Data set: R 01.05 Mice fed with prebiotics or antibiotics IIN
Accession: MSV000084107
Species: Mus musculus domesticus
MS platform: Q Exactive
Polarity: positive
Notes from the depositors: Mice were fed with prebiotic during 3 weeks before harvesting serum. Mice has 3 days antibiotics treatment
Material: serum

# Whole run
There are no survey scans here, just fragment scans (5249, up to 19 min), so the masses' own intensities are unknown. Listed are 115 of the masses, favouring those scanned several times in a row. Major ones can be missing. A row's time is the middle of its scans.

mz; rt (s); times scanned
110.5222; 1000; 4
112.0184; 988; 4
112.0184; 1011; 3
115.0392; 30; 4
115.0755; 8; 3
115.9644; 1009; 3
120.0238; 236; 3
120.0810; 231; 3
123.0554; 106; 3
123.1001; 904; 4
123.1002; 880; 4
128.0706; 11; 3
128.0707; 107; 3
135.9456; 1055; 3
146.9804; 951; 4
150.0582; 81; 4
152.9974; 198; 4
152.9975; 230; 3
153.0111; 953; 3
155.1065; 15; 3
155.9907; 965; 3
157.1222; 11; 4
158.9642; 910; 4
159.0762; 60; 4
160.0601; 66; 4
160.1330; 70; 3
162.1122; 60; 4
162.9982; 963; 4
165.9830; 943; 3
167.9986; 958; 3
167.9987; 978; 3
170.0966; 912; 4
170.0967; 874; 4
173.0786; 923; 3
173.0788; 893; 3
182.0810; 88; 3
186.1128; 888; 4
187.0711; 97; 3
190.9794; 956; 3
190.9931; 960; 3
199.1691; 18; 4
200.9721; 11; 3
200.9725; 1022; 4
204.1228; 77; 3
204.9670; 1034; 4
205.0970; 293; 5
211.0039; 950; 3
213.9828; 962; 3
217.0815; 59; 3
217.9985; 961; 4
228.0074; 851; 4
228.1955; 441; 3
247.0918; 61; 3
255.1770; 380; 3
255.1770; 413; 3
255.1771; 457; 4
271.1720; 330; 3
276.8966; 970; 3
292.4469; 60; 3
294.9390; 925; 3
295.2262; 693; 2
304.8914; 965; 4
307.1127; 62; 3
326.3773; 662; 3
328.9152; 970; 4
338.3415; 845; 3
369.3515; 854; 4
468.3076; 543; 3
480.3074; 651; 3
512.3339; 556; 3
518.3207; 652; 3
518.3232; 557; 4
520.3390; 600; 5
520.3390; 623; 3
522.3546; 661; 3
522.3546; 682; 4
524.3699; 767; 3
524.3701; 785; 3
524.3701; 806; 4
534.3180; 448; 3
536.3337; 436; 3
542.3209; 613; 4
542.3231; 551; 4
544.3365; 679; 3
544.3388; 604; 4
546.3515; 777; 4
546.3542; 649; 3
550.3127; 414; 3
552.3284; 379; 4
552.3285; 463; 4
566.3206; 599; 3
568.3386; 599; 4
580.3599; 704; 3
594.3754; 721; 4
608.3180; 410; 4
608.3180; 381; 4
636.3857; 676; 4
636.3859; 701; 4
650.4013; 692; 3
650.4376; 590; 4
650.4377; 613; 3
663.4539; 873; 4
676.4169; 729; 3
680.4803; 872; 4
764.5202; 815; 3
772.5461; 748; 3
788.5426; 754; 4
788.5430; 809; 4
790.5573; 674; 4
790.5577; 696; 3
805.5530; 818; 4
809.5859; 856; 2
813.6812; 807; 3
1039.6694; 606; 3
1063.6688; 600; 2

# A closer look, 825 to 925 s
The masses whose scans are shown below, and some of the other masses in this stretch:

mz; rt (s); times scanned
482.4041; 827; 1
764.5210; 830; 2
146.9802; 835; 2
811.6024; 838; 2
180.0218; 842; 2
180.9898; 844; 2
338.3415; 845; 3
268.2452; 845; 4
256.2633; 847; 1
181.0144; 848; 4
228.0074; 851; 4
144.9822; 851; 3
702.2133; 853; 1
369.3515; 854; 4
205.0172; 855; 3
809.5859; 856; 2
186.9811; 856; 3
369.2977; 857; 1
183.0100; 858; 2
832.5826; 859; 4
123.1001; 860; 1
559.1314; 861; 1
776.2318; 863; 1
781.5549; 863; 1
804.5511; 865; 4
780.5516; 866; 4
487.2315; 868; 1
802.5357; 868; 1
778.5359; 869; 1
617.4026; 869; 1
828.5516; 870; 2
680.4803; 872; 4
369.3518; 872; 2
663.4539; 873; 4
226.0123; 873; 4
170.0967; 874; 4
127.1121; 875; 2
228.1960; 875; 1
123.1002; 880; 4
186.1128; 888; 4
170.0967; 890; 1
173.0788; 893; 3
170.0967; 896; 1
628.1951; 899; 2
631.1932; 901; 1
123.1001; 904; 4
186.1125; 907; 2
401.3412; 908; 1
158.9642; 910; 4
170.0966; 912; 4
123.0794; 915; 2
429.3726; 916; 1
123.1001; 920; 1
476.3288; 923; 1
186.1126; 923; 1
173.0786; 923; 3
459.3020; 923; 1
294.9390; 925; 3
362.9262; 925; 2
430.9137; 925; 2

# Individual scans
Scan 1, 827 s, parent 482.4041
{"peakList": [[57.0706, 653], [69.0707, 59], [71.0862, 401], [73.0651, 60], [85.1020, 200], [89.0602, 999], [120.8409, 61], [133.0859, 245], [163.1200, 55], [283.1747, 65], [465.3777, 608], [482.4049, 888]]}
C25H56NO7+; most likely C25H52O7 as [M+NH4]+. No structure assigned. (p = 0.96).
Annotated peaks: 482.4049 precursor; 283.1747 C12H27O7+ (loss of C13H29N); 85.1020 C6H13+; 73.0651 C4H9O+; 71.0862 C5H11+; 69.0707 C5H9+; 57.0706 C4H9+

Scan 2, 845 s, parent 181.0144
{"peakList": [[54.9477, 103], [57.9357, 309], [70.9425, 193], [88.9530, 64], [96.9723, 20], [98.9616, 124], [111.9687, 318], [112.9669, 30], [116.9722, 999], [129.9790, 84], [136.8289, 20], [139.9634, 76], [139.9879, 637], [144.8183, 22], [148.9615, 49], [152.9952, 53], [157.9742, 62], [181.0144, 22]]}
Reads as inorganic or metal-containing ion. (p = 0.80)

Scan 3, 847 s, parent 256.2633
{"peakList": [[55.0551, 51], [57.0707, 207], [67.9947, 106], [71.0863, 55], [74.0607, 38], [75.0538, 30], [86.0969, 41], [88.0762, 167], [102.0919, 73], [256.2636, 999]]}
Likely Palmitamide, CCCCCCCCCCCCCCCC(N)=O or a close isomer (C16H33NO, [M+H]+). (p = 0.81).
Annotated peaks: 256.2636 precursor; 102.0919 C5H12NO+ (loss of C11H22); 88.0762 C4H10NO+ (loss of C12H24); 86.0969 C5H12N+ (loss of C11H22O); 74.0607 C3H8NO+ (loss of C13H26); 71.0863 C5H11+ (loss of C11H23NO); 57.0707 C4H9+ (loss of C12H25NO); 55.0551 C4H7+

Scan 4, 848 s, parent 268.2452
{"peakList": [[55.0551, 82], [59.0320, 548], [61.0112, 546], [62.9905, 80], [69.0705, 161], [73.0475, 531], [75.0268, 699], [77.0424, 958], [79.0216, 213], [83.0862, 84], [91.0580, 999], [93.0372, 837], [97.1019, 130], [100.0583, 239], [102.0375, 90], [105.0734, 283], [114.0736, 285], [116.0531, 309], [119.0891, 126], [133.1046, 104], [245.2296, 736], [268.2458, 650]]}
Unknown.

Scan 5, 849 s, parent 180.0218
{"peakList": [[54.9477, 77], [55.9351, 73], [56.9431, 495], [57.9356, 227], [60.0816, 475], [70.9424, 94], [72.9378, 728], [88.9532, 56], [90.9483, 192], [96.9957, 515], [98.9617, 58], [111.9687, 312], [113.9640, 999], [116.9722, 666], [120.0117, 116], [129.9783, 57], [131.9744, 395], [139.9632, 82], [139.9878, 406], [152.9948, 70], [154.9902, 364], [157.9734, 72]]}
Reads as inorganic or metal-containing ion. (p = 0.80)

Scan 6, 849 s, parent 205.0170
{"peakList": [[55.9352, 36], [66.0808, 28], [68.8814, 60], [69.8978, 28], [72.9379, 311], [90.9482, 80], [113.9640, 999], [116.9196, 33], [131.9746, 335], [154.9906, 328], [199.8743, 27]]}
Reads as inorganic or metal-containing ion. (p = 0.80)

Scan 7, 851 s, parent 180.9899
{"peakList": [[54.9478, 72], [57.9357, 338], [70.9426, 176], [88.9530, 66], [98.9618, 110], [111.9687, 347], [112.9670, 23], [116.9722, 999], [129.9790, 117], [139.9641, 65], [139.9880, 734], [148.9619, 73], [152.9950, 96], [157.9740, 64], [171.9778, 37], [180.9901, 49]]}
Reads as inorganic or metal-containing ion. (p = 0.80)

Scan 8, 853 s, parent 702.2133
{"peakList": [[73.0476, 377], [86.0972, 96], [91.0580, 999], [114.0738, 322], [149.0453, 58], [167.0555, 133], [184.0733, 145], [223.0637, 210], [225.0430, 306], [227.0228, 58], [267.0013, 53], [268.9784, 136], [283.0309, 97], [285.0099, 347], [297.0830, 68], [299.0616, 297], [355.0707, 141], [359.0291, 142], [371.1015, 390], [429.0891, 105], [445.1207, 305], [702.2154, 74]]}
Reads as siloxane background ion. (p = 0.95)

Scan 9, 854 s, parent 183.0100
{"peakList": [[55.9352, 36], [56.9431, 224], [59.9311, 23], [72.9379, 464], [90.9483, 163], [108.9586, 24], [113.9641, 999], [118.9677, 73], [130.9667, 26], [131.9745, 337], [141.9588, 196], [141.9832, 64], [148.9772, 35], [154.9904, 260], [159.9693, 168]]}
Reads as inorganic or metal-containing ion. (p = 0.80)

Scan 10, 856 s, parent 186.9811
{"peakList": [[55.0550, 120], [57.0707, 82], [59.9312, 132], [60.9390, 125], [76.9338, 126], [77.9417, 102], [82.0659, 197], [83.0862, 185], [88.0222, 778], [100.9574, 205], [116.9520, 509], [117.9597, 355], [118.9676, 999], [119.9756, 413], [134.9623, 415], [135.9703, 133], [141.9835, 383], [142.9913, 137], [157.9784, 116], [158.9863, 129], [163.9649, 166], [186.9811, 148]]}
Reads as inorganic or metal-containing ion. (p = 0.80)

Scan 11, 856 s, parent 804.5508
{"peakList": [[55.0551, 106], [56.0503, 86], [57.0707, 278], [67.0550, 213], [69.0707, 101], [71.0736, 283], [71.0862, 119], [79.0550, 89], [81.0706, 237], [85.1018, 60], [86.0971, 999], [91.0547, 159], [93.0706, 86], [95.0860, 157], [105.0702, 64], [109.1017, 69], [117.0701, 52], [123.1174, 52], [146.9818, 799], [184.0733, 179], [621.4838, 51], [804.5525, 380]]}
C44H80NNaO8P+; most likely C44H80NO8P as [M+Na]+. No structure assigned. (p = 0.90).
Annotated peaks: 804.5525 precursor; 146.9818 C2H5NaO4P+; 123.1174 C9H15+; 117.0701 C9H9+; 109.1017 C8H13+; 105.0702 C8H9+; 95.0860 C7H11+; 93.0706 C7H9+; 91.0547 C7H7+; 86.0971 C5H12N+; 85.1018 C6H13+; 81.0706 C6H9+; 79.0550 C6H7+; 71.0862 C5H11+; 69.0707 C5H9+; 67.0550 C5H7+; 57.0707 C4H9+; 56.0503 C3H6N+; 55.0551 C4H7+

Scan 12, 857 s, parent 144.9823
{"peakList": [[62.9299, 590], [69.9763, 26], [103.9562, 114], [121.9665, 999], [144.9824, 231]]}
Reads as inorganic or metal-containing ion. (p = 0.80)

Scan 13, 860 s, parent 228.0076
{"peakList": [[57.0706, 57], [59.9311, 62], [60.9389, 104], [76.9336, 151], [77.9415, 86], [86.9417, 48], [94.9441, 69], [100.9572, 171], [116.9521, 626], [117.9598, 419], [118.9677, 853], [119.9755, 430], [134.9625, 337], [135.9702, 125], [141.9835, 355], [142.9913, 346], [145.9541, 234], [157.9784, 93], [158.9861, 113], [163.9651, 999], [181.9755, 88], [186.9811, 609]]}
Reads as inorganic or metal-containing ion. (p = 0.80)

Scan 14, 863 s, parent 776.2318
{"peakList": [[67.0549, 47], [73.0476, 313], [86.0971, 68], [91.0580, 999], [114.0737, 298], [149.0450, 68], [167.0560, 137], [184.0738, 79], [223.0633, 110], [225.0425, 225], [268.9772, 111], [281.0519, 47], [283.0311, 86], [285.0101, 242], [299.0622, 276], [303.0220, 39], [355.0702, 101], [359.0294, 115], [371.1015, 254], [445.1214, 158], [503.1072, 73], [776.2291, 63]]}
Reads as siloxane background ion. (p = 0.95)

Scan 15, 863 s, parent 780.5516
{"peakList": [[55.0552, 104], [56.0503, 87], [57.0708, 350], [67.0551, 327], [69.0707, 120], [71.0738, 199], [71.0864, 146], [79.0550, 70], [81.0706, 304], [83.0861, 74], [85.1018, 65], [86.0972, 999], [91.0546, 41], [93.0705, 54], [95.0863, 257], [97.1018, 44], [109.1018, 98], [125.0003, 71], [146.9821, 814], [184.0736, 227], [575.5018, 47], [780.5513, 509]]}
C42H80NNaO8P+; most likely C42H80NO8P as [M+Na]+. No structure assigned. (p = 0.89).
Annotated peaks: 780.5513 precursor; 575.5018 C35H68NaO4+; 146.9821 C2H5NaO4P+; 109.1018 C8H13+; 97.1018 C7H13+; 95.0863 C7H11+; 93.0705 C7H9+; 91.0546 C7H7+; 86.0972 C5H12N+; 85.1018 C6H13+; 83.0861 C6H11+; 81.0706 C6H9+; 79.0550 C6H7+; 71.0864 C5H11+; 69.0707 C5H9+; 67.0551 C5H7+; 57.0708 C4H9+; 56.0503 C3H6N+; 55.0552 C4H7+

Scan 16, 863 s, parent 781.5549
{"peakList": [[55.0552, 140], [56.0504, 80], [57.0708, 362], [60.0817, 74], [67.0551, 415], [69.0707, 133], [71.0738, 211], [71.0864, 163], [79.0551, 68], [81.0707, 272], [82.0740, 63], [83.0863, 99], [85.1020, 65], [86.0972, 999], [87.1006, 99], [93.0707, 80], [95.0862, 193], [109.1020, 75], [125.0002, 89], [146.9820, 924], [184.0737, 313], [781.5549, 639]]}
Probably PC 34:2, C42H80NO8P, as [M+Na]+. What was isolated is the M+1 isotope of that ion. (p = 0.82)

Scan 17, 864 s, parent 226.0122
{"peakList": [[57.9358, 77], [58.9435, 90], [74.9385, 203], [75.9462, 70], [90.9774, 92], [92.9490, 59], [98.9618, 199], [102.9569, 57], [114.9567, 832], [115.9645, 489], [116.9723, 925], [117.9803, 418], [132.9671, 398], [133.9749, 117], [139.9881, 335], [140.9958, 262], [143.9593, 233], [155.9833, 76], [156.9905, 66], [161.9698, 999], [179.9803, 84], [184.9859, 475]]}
Reads as inorganic or metal-containing ion. (p = 0.80)

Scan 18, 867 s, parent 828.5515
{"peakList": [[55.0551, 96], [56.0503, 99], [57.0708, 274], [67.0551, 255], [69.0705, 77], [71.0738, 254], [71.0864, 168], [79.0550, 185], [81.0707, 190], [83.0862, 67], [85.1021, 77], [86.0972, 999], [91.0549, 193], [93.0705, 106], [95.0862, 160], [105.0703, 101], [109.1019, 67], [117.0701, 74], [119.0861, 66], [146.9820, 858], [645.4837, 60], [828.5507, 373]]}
Probably PC 38:6, C46H80NO8P, as [M+Na]+. (p = 0.84).
Annotated peaks: 828.5507 precursor; 146.9820 C2H5NaO4P+; 119.0861 C9H11+; 117.0701 C9H9+; 109.1019 C8H13+; 105.0703 C8H9+; 95.0862 C7H11+; 93.0705 C7H9+; 91.0549 C7H7+; 86.0972 C5H12N+; 85.1021 C6H13+; 83.0862 C6H11+; 81.0707 C6H9+; 79.0550 C6H7+; 71.0864 C5H11+; 69.0705 C5H9+; 67.0551 C5H7+; 57.0708 C4H9+; 56.0503 C3H6N+; 55.0551 C4H7+

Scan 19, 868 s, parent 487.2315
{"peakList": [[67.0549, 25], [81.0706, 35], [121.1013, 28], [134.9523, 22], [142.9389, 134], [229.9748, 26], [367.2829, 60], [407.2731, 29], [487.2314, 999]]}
Tentative composition C25H36NaO8+. This scan alone may not settle the call.

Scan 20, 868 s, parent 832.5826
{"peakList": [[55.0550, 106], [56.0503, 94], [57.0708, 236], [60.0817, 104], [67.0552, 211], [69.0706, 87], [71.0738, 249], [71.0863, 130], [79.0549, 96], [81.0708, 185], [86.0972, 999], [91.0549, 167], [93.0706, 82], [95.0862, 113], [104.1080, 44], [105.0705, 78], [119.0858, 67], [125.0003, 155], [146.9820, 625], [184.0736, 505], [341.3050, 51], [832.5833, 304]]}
Tentatively the lipid PC 38:4 (C46H84NO8P, [M+Na]+). (p = 0.69).
Annotated peaks: 832.5833 precursor; 341.3050 C21H41O3+; 146.9820 C2H5NaO4P+; 119.0858 C9H11+; 105.0705 C8H9+; 104.1080 C5H14NO+; 95.0862 C7H11+; 93.0706 C7H9+; 91.0549 C7H7+; 86.0972 C5H12N+; 81.0708 C6H9+; 79.0549 C6H7+; 71.0863 C5H11+; 69.0706 C5H9+; 67.0552 C5H7+; 60.0817 C3H10N+; 57.0708 C4H9+; 56.0503 C3H6N+; 55.0550 C4H7+

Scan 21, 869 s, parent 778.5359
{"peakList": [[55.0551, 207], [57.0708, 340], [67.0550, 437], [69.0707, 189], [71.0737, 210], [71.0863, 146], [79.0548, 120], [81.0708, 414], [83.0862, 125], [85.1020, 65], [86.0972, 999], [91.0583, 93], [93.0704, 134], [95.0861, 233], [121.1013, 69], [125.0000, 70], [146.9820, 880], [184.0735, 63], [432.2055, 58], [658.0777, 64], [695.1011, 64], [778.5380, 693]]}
[M+Na]+ of PC 34:3, C42H78NO8P. (p = 0.92).
Annotated peaks: 778.5380 precursor; 146.9820 C2H5NaO4P+; 121.1013 C9H13+; 95.0861 C7H11+; 93.0704 C7H9+; 86.0972 C5H12N+; 85.1020 C6H13+; 83.0862 C6H11+; 81.0708 C6H9+; 79.0548 C6H7+; 71.0863 C5H11+; 69.0707 C5H9+; 67.0550 C5H7+; 57.0708 C4H9+; 55.0551 C4H7+

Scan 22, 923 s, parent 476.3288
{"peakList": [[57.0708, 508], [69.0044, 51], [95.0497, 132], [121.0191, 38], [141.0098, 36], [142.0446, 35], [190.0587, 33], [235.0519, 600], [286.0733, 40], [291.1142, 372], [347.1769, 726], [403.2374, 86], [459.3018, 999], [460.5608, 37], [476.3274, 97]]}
[M+NH4]+ of C28H43O3P; best candidate, uncertain: bis(2,4-ditert-butylphenyl) hydrogen phosphite, CC(C)(C)c1ccc(OP(O)Oc2ccc(C(C)(C)C)cc2C(C)(C)C)c(C(C)(C)C)c1. (p = 0.54). Likely class: Benzene and substituted derivatives.
Annotated peaks: 476.3274 precursor; 459.3018 C28H44O3P+ (loss of NH3); 347.1769 C20H28O3P+ (loss of C8H19N); 291.1142 C16H20O3P+ (loss of C12H27N); 235.0519 C12H12O3P+; 57.0708 C4H9+
Chance of each structure for C28H43O3P [M+NH4]+: bis(2,4-ditert-butylphenyl) hydrogen phosphite, CC(C)(C)c1ccc(OP(O)Oc2ccc(C(C)(C)C)cc2C(C)(C)C)c(C(C)(C)C)c1: 0.54; something else: 0.46

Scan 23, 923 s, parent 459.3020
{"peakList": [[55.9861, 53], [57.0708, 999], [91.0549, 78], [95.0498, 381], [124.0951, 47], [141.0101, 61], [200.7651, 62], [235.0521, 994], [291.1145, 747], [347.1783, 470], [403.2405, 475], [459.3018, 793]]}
Elutes with scan 22, and the two masses fit one molecule, C28H43O3P, as [M+NH4]+ there and [M+H]+ here. So this ion is probably C28H44O3P+.
Annotated peaks: 459.3018 precursor; 403.2405 C24H36O3P+ (loss of C4H8); 347.1783 C20H28O3P+ (loss of C8H16); 291.1145 C16H20O3P+ (loss of C12H24); 235.0521 C12H12O3P+; 91.0549 C7H7+; 57.0708 C4H9+

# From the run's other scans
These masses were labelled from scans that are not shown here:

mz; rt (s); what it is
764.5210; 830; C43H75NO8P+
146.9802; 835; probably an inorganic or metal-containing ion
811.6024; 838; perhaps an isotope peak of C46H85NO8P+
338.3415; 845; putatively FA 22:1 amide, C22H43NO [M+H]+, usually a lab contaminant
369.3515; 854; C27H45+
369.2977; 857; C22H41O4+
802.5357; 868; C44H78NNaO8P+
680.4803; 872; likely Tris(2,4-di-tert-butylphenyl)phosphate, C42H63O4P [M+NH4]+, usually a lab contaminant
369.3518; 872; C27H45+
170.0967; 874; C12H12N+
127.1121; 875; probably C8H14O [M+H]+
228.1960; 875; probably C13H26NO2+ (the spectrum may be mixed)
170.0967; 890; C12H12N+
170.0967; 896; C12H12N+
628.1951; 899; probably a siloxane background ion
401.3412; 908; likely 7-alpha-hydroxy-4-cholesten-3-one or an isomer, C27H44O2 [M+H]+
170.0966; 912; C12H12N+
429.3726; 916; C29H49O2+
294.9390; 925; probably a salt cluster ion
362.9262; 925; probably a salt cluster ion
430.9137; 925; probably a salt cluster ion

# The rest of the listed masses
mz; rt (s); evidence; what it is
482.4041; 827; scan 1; probably C25H52O7 [M+NH4]+
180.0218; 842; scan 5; probably an inorganic or metal-containing ion
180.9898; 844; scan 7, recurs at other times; probably an inorganic or metal-containing ion (perhaps background, or a peak's tail)
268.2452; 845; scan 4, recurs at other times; no label (perhaps background, or a peak's tail)
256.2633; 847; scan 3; likely Palmitamide or an isomer, C16H33NO [M+H]+, usually a lab contaminant
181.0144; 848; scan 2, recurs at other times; probably an inorganic or metal-containing ion (perhaps background, or a peak's tail)
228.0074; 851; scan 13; probably an inorganic or metal-containing ion
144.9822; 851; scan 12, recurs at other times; probably an inorganic or metal-containing ion (perhaps background, or a peak's tail)
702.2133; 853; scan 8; probably a siloxane background ion
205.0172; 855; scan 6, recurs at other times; probably an inorganic or metal-containing ion (perhaps background, or a peak's tail)
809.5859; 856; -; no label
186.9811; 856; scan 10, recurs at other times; probably an inorganic or metal-containing ion (perhaps background, or a peak's tail)
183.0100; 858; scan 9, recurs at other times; probably an inorganic or metal-containing ion (perhaps background, or a peak's tail)
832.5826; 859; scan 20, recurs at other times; tentatively PC 38:4, C46H84NO8P [M+Na]+ (perhaps background, or a peak's tail)
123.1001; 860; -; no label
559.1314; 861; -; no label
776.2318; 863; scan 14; probably a siloxane background ion
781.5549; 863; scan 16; perhaps an isotope peak of C42H80NNaO8P+
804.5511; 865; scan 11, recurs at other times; probably C44H80NO8P [M+Na]+ (perhaps background, or a peak's tail)
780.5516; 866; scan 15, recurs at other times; probably C42H80NO8P [M+Na]+ (perhaps background, or a peak's tail)
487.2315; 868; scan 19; tentatively C25H36NaO8+
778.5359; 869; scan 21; PC 34:3, C42H78NO8P [M+Na]+
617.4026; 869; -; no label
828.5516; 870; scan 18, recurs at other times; likely PC 38:6, C46H80NO8P [M+Na]+ (perhaps background, or a peak's tail)
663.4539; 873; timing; probably [M+H]+ of the molecule that gives 680.4803 (likely Tris(2,4-di-tert-butylphenyl)phosphate), usually a lab contaminant
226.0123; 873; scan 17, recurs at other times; probably an inorganic or metal-containing ion (perhaps background, or a peak's tail)
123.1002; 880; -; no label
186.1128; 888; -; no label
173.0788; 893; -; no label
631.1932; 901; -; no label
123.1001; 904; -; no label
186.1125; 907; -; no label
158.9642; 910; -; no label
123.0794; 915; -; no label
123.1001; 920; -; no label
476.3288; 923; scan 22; tentatively bis(2,4-ditert-butylphenyl) hydrogen phosphite, C28H43O3P [M+NH4]+, usually a lab contaminant
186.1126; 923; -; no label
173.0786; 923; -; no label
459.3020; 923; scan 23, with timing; probably [M+H]+ of the molecule that gives 476.3288 (C28H43O3P), usually a lab contaminant

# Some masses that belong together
- At 872 s, 2 masses probably come from one molecule, likely Tris(2,4-di-tert-butylphenyl)phosphate (C42H63O4P), usually a lab contaminant: 680.4803 [M+NH4]+ and 663.4539 [M+H]+.
- At 923 s, 2 masses probably come from one molecule, tentatively bis(2,4-ditert-butylphenyl) hydrogen phosphite (C28H43O3P), usually a lab contaminant: 476.3288 [M+NH4]+ and 459.3020 [M+H]+.